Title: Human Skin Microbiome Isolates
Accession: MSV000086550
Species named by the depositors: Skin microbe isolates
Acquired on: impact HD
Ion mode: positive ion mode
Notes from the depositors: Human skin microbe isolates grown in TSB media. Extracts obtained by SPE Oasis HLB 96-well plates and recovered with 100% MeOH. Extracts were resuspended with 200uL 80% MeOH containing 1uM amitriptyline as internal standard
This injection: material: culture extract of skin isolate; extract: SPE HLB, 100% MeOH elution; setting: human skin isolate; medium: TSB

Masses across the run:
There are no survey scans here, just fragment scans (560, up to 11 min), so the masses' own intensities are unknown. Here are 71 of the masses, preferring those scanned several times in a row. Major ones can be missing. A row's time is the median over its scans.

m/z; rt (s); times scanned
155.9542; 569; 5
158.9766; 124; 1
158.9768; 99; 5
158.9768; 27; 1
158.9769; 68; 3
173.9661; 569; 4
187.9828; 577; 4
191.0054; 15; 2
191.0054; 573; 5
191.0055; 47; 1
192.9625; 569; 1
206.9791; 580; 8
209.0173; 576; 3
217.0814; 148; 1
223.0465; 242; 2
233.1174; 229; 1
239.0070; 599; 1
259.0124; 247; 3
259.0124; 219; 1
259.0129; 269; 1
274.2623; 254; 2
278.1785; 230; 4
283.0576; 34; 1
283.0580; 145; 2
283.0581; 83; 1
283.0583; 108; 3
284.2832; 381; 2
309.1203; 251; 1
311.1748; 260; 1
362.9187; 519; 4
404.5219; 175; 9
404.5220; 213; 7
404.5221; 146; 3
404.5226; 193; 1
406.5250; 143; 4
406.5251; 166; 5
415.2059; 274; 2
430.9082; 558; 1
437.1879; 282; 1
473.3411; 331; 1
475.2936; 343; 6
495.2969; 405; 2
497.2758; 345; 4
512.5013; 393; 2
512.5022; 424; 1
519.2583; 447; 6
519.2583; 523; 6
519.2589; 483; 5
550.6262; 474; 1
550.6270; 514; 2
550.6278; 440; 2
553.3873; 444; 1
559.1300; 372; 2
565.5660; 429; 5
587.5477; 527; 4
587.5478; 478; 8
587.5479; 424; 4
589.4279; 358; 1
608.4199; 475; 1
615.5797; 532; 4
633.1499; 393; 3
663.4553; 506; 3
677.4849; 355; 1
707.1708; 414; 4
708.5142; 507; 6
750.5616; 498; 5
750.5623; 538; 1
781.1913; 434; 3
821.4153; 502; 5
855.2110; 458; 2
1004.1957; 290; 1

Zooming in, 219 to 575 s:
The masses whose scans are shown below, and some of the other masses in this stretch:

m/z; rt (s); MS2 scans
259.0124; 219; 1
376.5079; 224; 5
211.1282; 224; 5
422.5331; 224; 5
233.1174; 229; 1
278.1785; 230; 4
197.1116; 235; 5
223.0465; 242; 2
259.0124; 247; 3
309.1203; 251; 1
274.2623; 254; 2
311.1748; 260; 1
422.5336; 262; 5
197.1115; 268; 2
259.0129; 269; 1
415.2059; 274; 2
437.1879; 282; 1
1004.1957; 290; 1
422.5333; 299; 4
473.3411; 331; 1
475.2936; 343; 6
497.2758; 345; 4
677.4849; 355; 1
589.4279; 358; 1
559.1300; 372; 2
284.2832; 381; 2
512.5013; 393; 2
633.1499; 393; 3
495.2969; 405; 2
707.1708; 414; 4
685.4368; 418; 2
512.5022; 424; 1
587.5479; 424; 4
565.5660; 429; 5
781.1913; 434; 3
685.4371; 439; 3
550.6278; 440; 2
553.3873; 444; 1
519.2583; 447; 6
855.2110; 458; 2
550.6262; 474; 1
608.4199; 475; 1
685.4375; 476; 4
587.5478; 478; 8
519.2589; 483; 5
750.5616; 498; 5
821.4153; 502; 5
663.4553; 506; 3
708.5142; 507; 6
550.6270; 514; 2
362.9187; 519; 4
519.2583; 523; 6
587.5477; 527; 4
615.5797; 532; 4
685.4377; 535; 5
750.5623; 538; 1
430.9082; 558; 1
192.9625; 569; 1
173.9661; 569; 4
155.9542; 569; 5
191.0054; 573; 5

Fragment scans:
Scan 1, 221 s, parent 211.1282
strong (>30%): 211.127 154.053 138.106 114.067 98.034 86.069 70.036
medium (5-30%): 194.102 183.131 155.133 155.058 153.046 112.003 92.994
Neutral losses: NH3 to 194.102. Formula: undetermined. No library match.

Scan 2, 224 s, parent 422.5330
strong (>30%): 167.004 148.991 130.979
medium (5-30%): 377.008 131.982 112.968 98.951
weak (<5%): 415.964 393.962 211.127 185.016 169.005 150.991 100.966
Likely inorganic or metal-containing ion. Estimated probability 0.80.

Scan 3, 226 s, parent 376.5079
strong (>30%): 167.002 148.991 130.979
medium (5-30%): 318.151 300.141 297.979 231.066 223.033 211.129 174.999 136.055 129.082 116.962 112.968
Likely inorganic or metal-containing ion. This scan alone may not settle the call. Estimated probability 0.77.

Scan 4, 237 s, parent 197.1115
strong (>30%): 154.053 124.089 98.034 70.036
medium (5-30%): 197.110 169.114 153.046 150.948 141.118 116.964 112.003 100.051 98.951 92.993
Formula: undetermined. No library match.

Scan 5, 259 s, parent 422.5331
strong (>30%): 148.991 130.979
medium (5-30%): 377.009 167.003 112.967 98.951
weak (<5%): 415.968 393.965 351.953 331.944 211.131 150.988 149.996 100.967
Likely inorganic or metal-containing ion. Estimated probability 0.80.

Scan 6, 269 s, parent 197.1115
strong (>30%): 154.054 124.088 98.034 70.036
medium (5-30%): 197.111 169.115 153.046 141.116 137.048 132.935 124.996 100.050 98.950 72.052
Formula: undetermined. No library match.

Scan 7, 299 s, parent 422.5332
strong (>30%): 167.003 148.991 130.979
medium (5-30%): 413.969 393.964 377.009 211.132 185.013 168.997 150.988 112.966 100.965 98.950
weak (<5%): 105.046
Likely inorganic or metal-containing ion. Estimated probability 0.80.

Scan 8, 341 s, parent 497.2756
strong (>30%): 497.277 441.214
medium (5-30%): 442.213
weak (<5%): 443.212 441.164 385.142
Tentative composition C26H34N8NaO+. This scan alone may not settle the call.

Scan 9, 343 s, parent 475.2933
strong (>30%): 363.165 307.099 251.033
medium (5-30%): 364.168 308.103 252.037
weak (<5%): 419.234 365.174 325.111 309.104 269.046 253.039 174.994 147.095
Tentative composition C26H35N8O+. Another ion of the same compound would help confirm this.

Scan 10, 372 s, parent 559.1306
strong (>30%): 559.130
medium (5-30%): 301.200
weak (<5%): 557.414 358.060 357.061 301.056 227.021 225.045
Tentative composition C26H25ClN6NaO3S+. This scan alone may not settle the call. Estimated probability 0.69.
Ranked candidates for C26H25ClN6O3S [M+Na]+: N#CCCN(C1CCCC1)S(=O)(=O)c1ccc(Nc2ncc3c(n2)-c2ccc(Cl)cc2NC(=O)C3)cc1, p=8%; [C-]#[N+]CCN(C1CCCC1)S(=O)(=O)c1ccc(Nc2ncc3c(n2)-c2ccc(Cl)cc2NC(=O)C3)cc1, p=3%; none of these, p=89%
Peaks: 301.056: C16H14ClN2S+; 358.060: C20H14ClNNaO2+; 559.130: C26H25ClN6NaO3S+ (precursor)

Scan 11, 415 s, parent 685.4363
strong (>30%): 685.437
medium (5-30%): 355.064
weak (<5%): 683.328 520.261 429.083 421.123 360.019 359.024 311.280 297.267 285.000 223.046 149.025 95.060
Ion formula C42H63NaO4P+; adduct and structure open. Another ion of the same compound would help confirm this.

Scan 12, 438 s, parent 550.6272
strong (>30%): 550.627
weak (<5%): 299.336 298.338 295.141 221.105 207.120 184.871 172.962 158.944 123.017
Likely inorganic or metal-containing ion. This scan alone may not settle the call. Estimated probability 0.78.

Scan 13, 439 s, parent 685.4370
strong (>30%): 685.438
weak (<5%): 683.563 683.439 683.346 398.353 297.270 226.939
Tentative composition C37H67O7P2+. This scan alone may not settle the call.

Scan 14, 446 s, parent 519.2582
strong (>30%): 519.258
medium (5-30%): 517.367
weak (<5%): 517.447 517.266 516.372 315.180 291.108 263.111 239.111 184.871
Tentative composition C27H34F3N4O3+. This scan alone may not settle the call.

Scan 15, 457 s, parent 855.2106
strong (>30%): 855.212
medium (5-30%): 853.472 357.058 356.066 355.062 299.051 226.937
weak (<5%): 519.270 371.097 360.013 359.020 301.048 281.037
Tentative composition C42H40NaO18+. This scan alone may not settle the call.

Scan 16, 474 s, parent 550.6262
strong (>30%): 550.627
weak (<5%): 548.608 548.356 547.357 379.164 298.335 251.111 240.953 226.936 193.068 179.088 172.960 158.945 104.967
Likely inorganic or metal-containing ion. This scan alone may not settle the call. Estimated probability 0.77.

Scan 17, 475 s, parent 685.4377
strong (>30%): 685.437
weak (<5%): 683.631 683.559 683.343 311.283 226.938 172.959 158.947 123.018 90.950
Ion formula C42H63NaO4P+; adduct and structure open. Another ion of the same compound would help confirm this.

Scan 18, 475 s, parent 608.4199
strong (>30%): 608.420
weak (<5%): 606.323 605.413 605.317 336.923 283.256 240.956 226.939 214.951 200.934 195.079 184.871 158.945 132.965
Tentative composition C31H64NO6P2+. This scan alone may not settle the call.

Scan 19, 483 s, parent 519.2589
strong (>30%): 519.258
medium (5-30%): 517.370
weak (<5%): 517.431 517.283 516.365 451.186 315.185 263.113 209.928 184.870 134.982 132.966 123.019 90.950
Tentative composition C27H34F3N4O3+. This scan alone may not settle the call.

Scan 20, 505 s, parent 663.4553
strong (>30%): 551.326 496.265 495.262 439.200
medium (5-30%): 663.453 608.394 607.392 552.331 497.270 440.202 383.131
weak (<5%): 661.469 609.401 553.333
Ion formula C42H64O4P+; adduct and structure open. This scan alone may not settle the call.

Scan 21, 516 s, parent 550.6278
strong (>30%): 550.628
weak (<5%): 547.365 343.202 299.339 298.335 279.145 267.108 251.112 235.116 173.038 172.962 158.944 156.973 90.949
Likely inorganic or metal-containing ion. This scan alone may not settle the call. Estimated probability 0.78.

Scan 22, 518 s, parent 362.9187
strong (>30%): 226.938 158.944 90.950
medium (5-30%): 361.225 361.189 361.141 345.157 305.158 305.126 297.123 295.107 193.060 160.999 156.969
Likely inorganic or metal-containing ion. Estimated probability 0.80.

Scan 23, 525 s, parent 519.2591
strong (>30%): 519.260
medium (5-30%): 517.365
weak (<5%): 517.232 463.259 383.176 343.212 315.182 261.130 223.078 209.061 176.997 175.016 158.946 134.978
Ion formula C27H34F3N4O3+; adduct and structure open. This scan alone may not settle the call.

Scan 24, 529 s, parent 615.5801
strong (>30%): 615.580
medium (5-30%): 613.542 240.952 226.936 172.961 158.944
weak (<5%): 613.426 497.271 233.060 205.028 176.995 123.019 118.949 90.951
Tentative composition C38H76N2NaO2+. This scan alone may not settle the call.

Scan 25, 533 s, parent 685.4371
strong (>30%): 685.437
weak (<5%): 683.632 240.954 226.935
Ion formula C42H63NaO4P+; adduct and structure open. Another ion of the same compound would help confirm this.

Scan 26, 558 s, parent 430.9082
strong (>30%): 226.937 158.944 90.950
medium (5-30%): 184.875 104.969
Likely inorganic or metal-containing ion. Estimated probability 0.80.

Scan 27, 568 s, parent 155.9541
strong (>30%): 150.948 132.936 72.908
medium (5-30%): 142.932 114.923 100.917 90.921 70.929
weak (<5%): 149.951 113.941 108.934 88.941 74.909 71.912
Likely inorganic or metal-containing ion. Estimated probability 0.80.

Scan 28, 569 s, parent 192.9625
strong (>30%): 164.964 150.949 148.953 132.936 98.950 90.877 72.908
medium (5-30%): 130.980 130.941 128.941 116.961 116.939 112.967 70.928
Likely inorganic or metal-containing ion. Estimated probability 0.80.

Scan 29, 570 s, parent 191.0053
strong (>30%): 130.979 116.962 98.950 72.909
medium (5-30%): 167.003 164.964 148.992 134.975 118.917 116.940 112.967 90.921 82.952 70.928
Likely inorganic or metal-containing ion. Estimated probability 0.80.

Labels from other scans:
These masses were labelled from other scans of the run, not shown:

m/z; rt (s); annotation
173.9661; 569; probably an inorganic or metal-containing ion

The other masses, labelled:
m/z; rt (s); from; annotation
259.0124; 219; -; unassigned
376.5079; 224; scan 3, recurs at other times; probably an inorganic or metal-containing ion (perhaps background, or a peak's tail)
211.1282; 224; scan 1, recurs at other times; unassigned (perhaps background, or a peak's tail)
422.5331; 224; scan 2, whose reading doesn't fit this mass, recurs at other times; unassigned (perhaps background, or a peak's tail)
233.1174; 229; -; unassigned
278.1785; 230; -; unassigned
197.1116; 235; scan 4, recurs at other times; unassigned (perhaps background, or a peak's tail)
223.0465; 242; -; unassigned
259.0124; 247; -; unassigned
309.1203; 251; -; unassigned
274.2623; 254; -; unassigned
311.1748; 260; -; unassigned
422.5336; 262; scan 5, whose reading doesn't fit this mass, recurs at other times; unassigned (perhaps background, or a peak's tail)
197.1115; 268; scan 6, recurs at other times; unassigned (perhaps background, or a peak's tail)
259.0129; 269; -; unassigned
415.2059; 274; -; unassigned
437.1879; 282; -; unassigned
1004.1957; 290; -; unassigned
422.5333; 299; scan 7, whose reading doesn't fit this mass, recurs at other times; unassigned (perhaps background, or a peak's tail)
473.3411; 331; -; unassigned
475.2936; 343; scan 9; tentatively C26H35N8O+
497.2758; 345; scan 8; tentatively C26H34N8NaO+
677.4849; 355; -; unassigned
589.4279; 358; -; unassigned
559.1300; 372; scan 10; tentatively C26H25ClN6NaO3S+
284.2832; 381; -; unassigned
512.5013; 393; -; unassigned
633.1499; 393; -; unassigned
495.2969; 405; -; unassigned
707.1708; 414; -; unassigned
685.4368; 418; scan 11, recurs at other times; probably C42H63NaO4P+ (perhaps background, or a peak's tail)
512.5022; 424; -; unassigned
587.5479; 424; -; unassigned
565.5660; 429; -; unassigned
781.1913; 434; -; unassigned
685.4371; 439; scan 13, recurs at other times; tentatively C37H67O7P2+ (perhaps background, or a peak's tail)
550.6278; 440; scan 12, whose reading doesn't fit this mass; unassigned
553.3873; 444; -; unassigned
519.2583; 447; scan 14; tentatively C27H34F3N4O3+
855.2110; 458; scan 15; tentatively C42H40NaO18+
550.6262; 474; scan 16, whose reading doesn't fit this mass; unassigned
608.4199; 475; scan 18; tentatively C31H64NO6P2+
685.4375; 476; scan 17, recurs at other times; probably C42H63NaO4P+ (perhaps background, or a peak's tail)
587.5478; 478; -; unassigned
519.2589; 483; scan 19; tentatively C27H34F3N4O3+
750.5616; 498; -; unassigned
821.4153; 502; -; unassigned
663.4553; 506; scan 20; probably C42H64O4P+
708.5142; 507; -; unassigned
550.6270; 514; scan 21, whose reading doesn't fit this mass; unassigned
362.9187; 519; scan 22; probably an inorganic or metal-containing ion
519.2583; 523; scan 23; probably C27H34F3N4O3+
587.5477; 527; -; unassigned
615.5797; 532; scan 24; tentatively C38H76N2NaO2+
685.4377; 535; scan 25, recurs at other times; probably C42H63NaO4P+ (perhaps background, or a peak's tail)
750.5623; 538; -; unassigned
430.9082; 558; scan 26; probably an inorganic or metal-containing ion
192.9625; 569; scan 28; probably an inorganic or metal-containing ion
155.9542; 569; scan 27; probably an inorganic or metal-containing ion
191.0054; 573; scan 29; probably an inorganic or metal-containing ion